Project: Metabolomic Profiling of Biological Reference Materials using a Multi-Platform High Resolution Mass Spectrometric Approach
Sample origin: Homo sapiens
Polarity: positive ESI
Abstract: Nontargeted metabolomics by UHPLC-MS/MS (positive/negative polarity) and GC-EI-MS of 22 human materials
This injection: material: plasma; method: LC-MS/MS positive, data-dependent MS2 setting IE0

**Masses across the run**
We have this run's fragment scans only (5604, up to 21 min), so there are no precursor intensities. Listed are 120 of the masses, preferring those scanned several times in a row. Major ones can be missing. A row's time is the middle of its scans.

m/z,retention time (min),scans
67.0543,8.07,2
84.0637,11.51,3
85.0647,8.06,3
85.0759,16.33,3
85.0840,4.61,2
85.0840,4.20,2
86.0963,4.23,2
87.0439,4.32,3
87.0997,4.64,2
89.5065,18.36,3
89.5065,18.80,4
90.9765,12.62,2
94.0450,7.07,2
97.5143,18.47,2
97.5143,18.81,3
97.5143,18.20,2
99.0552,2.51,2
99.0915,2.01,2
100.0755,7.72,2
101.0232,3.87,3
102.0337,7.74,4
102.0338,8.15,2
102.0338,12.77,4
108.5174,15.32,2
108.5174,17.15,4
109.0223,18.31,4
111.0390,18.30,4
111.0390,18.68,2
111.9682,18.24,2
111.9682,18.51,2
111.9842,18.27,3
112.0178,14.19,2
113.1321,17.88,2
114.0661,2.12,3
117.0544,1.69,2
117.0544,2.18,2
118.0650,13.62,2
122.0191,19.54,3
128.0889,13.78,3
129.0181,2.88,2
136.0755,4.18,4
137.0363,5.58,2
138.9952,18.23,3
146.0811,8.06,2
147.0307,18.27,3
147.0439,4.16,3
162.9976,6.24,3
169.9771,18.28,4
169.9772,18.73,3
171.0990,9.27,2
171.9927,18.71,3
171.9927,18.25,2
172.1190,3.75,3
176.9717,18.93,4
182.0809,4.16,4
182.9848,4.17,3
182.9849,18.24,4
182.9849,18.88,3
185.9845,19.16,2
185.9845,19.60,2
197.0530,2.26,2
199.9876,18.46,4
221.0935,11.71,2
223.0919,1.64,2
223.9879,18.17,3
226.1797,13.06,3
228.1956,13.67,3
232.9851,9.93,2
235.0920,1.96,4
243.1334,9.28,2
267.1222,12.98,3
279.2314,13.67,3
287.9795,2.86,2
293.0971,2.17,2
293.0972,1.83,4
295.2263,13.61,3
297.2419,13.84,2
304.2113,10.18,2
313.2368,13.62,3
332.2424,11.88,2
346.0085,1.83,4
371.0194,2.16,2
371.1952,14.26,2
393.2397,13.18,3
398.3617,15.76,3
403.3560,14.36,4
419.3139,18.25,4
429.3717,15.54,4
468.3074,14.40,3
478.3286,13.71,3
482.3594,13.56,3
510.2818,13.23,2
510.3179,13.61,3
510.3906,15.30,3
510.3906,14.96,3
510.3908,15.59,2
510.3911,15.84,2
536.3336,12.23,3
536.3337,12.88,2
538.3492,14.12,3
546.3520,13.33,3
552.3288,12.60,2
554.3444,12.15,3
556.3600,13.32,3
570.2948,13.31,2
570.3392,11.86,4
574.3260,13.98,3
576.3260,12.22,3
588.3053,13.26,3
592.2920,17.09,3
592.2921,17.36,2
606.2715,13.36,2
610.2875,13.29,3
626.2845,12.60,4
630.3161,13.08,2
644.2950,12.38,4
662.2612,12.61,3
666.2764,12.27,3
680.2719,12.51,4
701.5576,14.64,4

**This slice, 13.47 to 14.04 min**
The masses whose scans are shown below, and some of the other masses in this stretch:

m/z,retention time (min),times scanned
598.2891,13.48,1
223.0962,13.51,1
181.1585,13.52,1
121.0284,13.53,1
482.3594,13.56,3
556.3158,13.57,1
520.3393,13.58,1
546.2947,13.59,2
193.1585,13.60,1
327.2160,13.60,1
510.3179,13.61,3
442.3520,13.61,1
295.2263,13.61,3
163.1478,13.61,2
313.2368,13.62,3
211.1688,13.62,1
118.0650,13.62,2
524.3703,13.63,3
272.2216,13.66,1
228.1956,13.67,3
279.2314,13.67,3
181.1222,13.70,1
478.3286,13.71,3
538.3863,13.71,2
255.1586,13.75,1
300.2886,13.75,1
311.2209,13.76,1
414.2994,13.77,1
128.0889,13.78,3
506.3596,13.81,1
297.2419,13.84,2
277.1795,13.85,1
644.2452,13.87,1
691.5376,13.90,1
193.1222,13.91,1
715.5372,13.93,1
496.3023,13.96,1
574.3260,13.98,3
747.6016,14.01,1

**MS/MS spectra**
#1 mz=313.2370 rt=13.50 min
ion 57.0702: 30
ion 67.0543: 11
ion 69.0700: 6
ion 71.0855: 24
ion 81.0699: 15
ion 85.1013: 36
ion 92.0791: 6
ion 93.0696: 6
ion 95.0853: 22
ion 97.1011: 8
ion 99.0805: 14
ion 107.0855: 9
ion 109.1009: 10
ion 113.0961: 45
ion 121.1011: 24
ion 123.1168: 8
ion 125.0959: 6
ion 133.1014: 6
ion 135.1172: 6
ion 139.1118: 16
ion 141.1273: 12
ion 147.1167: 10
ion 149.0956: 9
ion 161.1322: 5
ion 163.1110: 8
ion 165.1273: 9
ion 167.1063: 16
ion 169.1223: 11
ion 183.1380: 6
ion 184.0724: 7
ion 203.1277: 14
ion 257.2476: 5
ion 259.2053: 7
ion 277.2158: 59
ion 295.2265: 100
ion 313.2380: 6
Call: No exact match. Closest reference: FA 18:1;O2 ([M+H-H2O]+ 297.2424), shifted by +15.9949 (+O). Ion formula C18H33O4+. Reads as an extra oxygen (hydroxylated or oxidized form). Treat the relationship as a lead only.
Annotated peaks: 57.0702 C4H9+ | 67.0543 C5H7+ | 69.0700 C5H9+ | 71.0855 C5H11+ | 81.0699 C6H9+ | 85.1013 C6H13+ | 93.0696 C7H9+ | 95.0853 C7H11+ | 97.1011 C7H13+ | 99.0805 C6H11O+ | 107.0855 C8H11+ | 109.1009 C8H13+ | 113.0961 C7H13O+ | 121.1011 C9H13+ | 123.1168 C9H15+ | 125.0959 C8H13O+ | 133.1014 C10H13+ | 135.1172 C10H15+ | 139.1118 C9H15O+ | 147.1167 C11H15+ | 149.0956 C10H13O+ | 161.1322 C12H17+ | 163.1110 C11H15O+ | 165.1273 C11H17O+ | 167.1063 C10H15O2+ | 169.1223 C10H17O2+ | 183.1380 C11H19O2+ | 259.2053 C18H27O+ | 277.2158 C18H29O2+ | 295.2265 C18H31O3+ | 313.2380 C18H33O4+ (precursor)

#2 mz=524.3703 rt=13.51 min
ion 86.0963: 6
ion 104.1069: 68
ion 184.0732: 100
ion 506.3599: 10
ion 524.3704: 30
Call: lysophosphatidylcholine; LPC 18:0; C26H54NO7P; [M+H]+.
Annotated peaks: 86.0963 C5H12N+ | 104.1069 C5H14NO+ | 184.0732 C5H15NO4P+ | 506.3599 C26H53NO6P+ | 524.3704 C26H55NO7P+ (precursor)

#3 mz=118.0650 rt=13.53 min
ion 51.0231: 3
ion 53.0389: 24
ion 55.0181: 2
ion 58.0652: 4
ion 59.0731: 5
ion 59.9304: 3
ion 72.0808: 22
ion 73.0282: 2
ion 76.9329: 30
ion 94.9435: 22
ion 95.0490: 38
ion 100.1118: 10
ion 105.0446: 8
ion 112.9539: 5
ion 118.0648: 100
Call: Ion formula C8H8N+; adduct and structure open.

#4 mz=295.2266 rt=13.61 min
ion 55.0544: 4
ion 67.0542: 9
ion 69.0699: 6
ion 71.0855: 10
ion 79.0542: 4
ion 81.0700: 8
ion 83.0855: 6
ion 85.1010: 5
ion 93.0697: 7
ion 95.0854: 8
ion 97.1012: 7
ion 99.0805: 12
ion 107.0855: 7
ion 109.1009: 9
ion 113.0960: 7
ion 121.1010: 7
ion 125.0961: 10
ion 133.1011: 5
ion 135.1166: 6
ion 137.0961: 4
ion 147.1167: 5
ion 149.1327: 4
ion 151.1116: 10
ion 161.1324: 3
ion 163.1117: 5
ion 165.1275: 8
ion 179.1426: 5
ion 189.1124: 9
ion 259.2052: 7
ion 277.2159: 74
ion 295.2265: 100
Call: Ion formula C18H31O3+; adduct and structure open. Likely class: Fatty Acyls.
Annotated peaks: 55.0544 C4H7+ | 67.0542 C5H7+ | 69.0699 C5H9+ | 71.0855 C5H11+ | 79.0542 C6H7+ | 81.0700 C6H9+ | 83.0855 C6H11+ | 85.1010 C6H13+ | 93.0697 C7H9+ | 95.0854 C7H11+ | 97.1012 C7H13+ | 99.0805 C6H11O+ | 107.0855 C8H11+ | 109.1009 C8H13+ | 113.0960 C7H13O+ | 121.1010 C9H13+ | 125.0961 C8H13O+ | 133.1011 C10H13+ | 135.1166 C10H15+ | 137.0961 C9H13O+ | 147.1167 C11H15+ | 149.1327 C11H17+ | 151.1116 C10H15O+ | 161.1324 C12H17+ | 163.1117 C11H15O+ | 165.1275 C11H17O+ | 179.1426 C12H19O+ | 259.2052 C18H27O+ | 277.2159 C18H29O2+ | 295.2265 C18H31O3+ (precursor)

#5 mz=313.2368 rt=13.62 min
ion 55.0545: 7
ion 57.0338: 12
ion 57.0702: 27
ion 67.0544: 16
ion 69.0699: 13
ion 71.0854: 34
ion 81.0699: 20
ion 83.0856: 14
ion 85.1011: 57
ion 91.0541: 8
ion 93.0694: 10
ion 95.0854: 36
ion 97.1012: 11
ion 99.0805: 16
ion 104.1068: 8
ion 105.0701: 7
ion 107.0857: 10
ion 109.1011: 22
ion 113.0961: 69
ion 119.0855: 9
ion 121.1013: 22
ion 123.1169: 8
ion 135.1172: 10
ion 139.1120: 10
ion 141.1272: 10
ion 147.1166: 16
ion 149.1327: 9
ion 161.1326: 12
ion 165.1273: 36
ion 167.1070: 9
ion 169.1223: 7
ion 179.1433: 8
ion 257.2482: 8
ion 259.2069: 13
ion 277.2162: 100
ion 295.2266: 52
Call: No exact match. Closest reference: FA 18:1;O2 ([M+H-H2O]+ 297.2424), shifted by +15.9949 (+O). That gives C18H33O4+. Likely change: an extra oxygen (hydroxylated or oxidized form). The scaffold is a hypothesis.
Annotated peaks: 55.0545 C4H7+ | 57.0702 C4H9+ | 67.0544 C5H7+ | 69.0699 C5H9+ | 71.0854 C5H11+ | 81.0699 C6H9+ | 83.0856 C6H11+ | 85.1011 C6H13+ | 91.0541 C7H7+ | 93.0694 C7H9+ | 95.0854 C7H11+ | 97.1012 C7H13+ | 99.0805 C6H11O+ | 105.0701 C8H9+ | 107.0857 C8H11+ | 109.1011 C8H13+ | 113.0961 C7H13O+ | 119.0855 C9H11+ | 121.1013 C9H13+ | 123.1169 C9H15+ | 135.1172 C10H15+ | 139.1120 C9H15O+ | 147.1166 C11H15+ | 149.1327 C11H17+ | 161.1326 C12H17+ | 165.1273 C11H17O+ | 167.1070 C10H15O2+ | 169.1223 C10H17O2+ | 179.1433 C12H19O+ | 277.2162 C18H29O2+ | 295.2266 C18H31O3+

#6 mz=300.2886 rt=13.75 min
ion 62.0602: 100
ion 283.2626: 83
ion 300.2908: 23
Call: [M+H]+ of NAE 16:0, C18H37NO2 (rule-based lipid annotation). The spectrum gives chain length, not branching or attachment site.
Annotated peaks: 62.0602 C2H8NO+ | 283.2626 C18H35O2+ | 300.2908 C18H38NO2+ (precursor)

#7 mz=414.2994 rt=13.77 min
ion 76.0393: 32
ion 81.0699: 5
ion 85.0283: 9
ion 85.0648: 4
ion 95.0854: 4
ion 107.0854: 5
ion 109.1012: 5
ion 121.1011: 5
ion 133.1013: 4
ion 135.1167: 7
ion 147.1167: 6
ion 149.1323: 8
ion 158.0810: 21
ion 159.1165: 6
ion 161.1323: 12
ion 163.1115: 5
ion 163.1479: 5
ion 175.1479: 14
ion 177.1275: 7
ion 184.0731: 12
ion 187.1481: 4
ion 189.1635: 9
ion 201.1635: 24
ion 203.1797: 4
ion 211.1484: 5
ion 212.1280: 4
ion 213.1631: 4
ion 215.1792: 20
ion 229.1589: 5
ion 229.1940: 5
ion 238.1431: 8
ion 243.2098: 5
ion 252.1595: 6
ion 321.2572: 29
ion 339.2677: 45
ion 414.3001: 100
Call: Ion formula C26H40NO3+; adduct and structure open. Likely class: Steroids and steroid derivatives.
Annotated peaks: 76.0393 C2H6NO2+ | 81.0699 C6H9+ | 85.0283 C4H5O2+ | 85.0648 C5H9O+ | 95.0854 C7H11+ | 107.0854 C8H11+ | 109.1012 C8H13+ | 121.1011 C9H13+ | 133.1013 C10H13+ | 135.1167 C10H15+ | 147.1167 C11H15+ | 149.1323 C11H17+ | 158.0810 C7H12NO3+ | 159.1165 C12H15+ | 161.1323 C12H17+ | 163.1115 C11H15O+ | 163.1479 C12H19+ | 175.1479 C13H19+ | 177.1275 C12H17O+ | 187.1481 C14H19+ | 189.1635 C14H21+ | 201.1635 C15H21+ | 203.1797 C15H23+ | 211.1484 C16H19+ | 212.1280 C11H18NO3+ | 213.1631 C16H21+ | 215.1792 C16H23+ | 229.1589 C16H21O+ | 229.1940 C17H25+ | 238.1431 C13H20NO3+ | 243.2098 C18H27+ | 252.1595 C14H22NO3+ | 321.2572 C24H33+ | 339.2677 C24H35O+ | 414.3001 C26H40NO3+ (precursor)

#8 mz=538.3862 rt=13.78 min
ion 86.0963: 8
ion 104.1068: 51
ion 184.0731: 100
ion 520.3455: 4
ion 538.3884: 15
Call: LPC 19:0, C27H56NO7P, [M+H]+; lysophosphatidylcholine by its class-specific fragments.
Annotated peaks: 86.0963 C5H12N+ | 104.1068 C5H14NO+ | 184.0731 C5H15NO4P+ | 538.3884 C27H57NO7P+ (precursor)

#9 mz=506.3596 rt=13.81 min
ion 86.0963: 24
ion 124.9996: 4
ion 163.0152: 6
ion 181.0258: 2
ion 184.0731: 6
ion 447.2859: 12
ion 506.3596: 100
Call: Ion formula C26H53NO6P+; adduct and structure open. Likely class: Glycerophospholipids.
Annotated peaks: 86.0963 C5H12N+ | 124.9996 C2H6O4P+ | 163.0152 C5H8O4P+ | 181.0258 C5H10O5P+ | 184.0731 C5H15NO4P+ | 447.2859 C23H44O6P+ | 506.3596 C26H53NO6P+ (precursor)

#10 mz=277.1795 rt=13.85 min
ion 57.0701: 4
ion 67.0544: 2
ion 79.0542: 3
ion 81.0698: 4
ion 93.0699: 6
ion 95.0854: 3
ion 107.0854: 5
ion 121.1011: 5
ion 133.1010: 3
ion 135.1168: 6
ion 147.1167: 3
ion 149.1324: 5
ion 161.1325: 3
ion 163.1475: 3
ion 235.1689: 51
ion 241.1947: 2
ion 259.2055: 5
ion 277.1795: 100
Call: Ion formula C17H25O3+; adduct and structure open.
Annotated peaks: 57.0701 C4H9+ | 67.0544 C5H7+ | 79.0542 C6H7+ | 81.0698 C6H9+ | 93.0699 C7H9+ | 95.0854 C7H11+ | 107.0854 C8H11+ | 121.1011 C9H13+ | 133.1010 C10H13+ | 135.1168 C10H15+ | 147.1167 C11H15+ | 149.1324 C11H17+ | 161.1325 C12H17+ | 163.1475 C12H19+ | 235.1689 C15H23O2+ | 277.1795 C17H25O3+ (precursor)

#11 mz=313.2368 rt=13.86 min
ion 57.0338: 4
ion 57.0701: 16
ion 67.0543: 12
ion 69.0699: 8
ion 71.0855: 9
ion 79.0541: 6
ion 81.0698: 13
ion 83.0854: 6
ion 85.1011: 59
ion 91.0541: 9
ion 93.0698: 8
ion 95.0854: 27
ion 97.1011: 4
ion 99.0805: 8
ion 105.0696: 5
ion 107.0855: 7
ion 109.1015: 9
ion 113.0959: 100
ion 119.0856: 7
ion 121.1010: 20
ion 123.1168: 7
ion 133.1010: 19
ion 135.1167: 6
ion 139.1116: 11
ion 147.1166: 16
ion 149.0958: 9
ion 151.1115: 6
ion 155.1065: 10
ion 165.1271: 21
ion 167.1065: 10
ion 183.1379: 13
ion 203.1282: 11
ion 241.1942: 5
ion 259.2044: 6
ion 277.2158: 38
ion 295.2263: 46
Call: Ion formula C18H33O4+; adduct and structure open.
Annotated peaks: 57.0338 C3H5O+ | 57.0701 C4H9+ | 67.0543 C5H7+ | 69.0699 C5H9+ | 71.0855 C5H11+ | 79.0541 C6H7+ | 81.0698 C6H9+ | 83.0854 C6H11+ | 85.1011 C6H13+ | 91.0541 C7H7+ | 93.0698 C7H9+ | 95.0854 C7H11+ | 97.1011 C7H13+ | 99.0805 C6H11O+ | 105.0696 C8H9+ | 107.0855 C8H11+ | 109.1015 C8H13+ | 113.0959 C7H13O+ | 119.0856 C9H11+ | 121.1010 C9H13+ | 123.1168 C9H15+ | 133.1010 C10H13+ | 135.1167 C10H15+ | 139.1116 C9H15O+ | 147.1166 C11H15+ | 149.0958 C10H13O+ | 151.1115 C10H15O+ | 155.1065 C9H15O2+ | 165.1271 C11H17O+ | 167.1065 C10H15O2+ | 183.1379 C11H19O2+ | 203.1282 C10H19O4+ | 241.1942 C18H25+ | 259.2044 C18H27O+ | 277.2158 C18H29O2+ | 295.2263 C18H31O3+
Chance of each structure for C18H32O4 [M+H]+: 10,12-dioxooctadecanoic acid, CCCCCCC(=O)CC(=O)CCCCCCCCC(=O)O 0.13 | none of these 0.87

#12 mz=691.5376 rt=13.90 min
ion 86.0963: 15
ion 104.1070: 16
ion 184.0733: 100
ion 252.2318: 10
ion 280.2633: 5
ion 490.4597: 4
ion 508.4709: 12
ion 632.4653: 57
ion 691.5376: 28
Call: Tentatively the lipid SM 32:1;O3 (C37H75N2O7P, [M+H]+).
Annotated peaks: 86.0963 C5H12N+ | 104.1070 C5H14NO+ | 184.0733 C5H15NO4P+ | 252.2318 C16H30NO+ | 280.2633 C18H34NO+ | 490.4597 C32H60NO2+ | 508.4709 C32H62NO3+ | 632.4653 C34H67NO7P+ | 691.5376 C37H76N2O7P+ (precursor)

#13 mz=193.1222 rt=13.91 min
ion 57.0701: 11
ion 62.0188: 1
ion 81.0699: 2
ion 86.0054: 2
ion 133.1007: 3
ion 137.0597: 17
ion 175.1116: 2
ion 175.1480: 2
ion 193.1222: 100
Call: Ion formula C12H17O2+; adduct and structure open. Likely class: Benzene and substituted derivatives.
Annotated peaks: 57.0701 C4H9+ | 81.0699 C6H9+ | 133.1007 C10H13+ | 137.0597 C8H9O2+ | 175.1116 C12H15O+ | 193.1222 C12H17O2+ (precursor)

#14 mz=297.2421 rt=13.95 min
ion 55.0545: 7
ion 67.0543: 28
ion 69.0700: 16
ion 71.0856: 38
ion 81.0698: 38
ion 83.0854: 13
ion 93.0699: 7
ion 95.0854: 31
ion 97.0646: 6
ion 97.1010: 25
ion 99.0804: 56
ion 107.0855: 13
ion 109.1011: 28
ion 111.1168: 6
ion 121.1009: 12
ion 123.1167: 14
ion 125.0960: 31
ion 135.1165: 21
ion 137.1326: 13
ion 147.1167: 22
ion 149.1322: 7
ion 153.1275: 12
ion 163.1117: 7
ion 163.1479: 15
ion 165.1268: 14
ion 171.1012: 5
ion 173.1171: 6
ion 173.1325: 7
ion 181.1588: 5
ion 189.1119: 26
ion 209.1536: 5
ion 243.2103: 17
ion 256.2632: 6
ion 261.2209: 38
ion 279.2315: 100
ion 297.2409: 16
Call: Ion formula C18H33O3+; adduct and structure open.
Annotated peaks: 55.0545 C4H7+ | 67.0543 C5H7+ | 69.0700 C5H9+ | 71.0856 C5H11+ | 81.0698 C6H9+ | 83.0854 C6H11+ | 93.0699 C7H9+ | 95.0854 C7H11+ | 97.0646 C6H9O+ | 97.1010 C7H13+ | 99.0804 C6H11O+ | 107.0855 C8H11+ | 109.1011 C8H13+ | 111.1168 C8H15+ | 121.1009 C9H13+ | 123.1167 C9H15+ | 125.0960 C8H13O+ | 135.1165 C10H15+ | 137.1326 C10H17+ | 147.1167 C11H15+ | 149.1322 C11H17+ | 153.1275 C10H17O+ | 163.1117 C11H15O+ | 163.1479 C12H19+ | 165.1268 C11H17O+ | 171.1012 C9H15O3+ | 173.1171 C9H17O3+ | 181.1588 C12H21O+ | 209.1536 C13H21O2+ | 243.2103 C18H27+ | 261.2209 C18H29O+ | 279.2315 C18H31O2+ | 297.2409 C18H33O3+ (precursor)

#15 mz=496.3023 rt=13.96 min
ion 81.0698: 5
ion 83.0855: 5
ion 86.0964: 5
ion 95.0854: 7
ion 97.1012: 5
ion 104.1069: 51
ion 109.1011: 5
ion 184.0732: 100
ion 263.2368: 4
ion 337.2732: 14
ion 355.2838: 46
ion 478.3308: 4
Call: Ion formula C23H47NO8P+; adduct and structure open. Likely class: Glycerophospholipids.
Annotated peaks: 81.0698 C6H9+ | 83.0855 C6H11+ | 86.0964 C5H12N+ | 95.0854 C7H11+ | 97.1012 C7H13+ | 104.1069 C5H14NO+ | 109.1011 C8H13+ | 184.0732 C5H15NO4P+ | 263.2368 C18H31O+ | 337.2732 C21H37O3+ | 355.2838 C21H39O4+

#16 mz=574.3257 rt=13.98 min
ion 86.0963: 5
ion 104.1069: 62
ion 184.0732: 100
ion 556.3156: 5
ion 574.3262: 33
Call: Ion formula C26H54ClNO8P+; adduct and structure open. Likely class: Glycerophospholipids.
Annotated peaks: 86.0963 C5H12N+ | 104.1069 C5H14NO+ | 556.3156 C26H52ClNO7P+ | 574.3262 C26H54ClNO8P+ (precursor)
Chance of each structure for C26H54ClNO8P [M]+: CCCCCCCCC(O)C(Cl)CCCCCCCC(=O)OC(CO)CO[P+]([O-])(O)OCC[N+](C)(C)C 0.14 | none of these 0.86

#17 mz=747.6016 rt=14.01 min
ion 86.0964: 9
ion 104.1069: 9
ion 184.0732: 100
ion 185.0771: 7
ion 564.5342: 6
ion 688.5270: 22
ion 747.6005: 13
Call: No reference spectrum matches. Formula candidates: C41H84N2O7P+, score 0.36. Losses from the precursor: C3H9N to 688.5270. Low-mass fragments fit 104.1069 C5H14NO+, 86.0964 C5H12N+.

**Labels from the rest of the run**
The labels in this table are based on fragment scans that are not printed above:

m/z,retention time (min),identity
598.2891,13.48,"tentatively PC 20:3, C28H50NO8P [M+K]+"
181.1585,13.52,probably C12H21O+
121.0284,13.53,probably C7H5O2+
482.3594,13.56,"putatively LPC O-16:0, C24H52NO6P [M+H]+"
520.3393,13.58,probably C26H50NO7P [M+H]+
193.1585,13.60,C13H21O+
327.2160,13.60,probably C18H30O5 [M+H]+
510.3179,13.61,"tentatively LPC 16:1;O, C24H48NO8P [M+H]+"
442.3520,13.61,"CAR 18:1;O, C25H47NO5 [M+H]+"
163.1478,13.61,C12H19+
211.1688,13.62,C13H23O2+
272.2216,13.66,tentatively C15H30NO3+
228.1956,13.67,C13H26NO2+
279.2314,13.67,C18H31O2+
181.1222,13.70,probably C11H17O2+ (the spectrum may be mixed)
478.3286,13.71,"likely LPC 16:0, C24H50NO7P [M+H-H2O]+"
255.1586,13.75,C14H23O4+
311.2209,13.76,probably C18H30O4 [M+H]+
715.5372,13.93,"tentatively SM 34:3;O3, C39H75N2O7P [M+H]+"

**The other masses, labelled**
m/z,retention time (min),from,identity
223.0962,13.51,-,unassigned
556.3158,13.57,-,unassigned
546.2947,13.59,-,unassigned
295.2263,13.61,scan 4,C18H31O3+
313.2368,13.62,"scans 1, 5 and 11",C18H33O4+
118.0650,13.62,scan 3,probably C8H8N+
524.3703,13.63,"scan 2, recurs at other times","LPC 18:0, C26H54NO7P [M+H]+ (perhaps background, or a peak's tail)"
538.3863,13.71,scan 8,"LPC 19:0, C27H56NO7P [M+H]+"
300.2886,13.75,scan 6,"NAE 16:0, C18H37NO2 [M+H]+"
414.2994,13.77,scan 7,C26H40NO3+
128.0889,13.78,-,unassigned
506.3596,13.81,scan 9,C26H53NO6P+
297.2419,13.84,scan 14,C18H33O3+
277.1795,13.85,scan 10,C17H25O3+
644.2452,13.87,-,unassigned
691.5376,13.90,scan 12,"tentatively SM 32:1;O3, C37H75N2O7P [M+H]+"
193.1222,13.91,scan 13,C12H17O2+
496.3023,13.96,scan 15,C23H47NO8P+
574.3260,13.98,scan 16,C26H54ClNO8P+
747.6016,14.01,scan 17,unassigned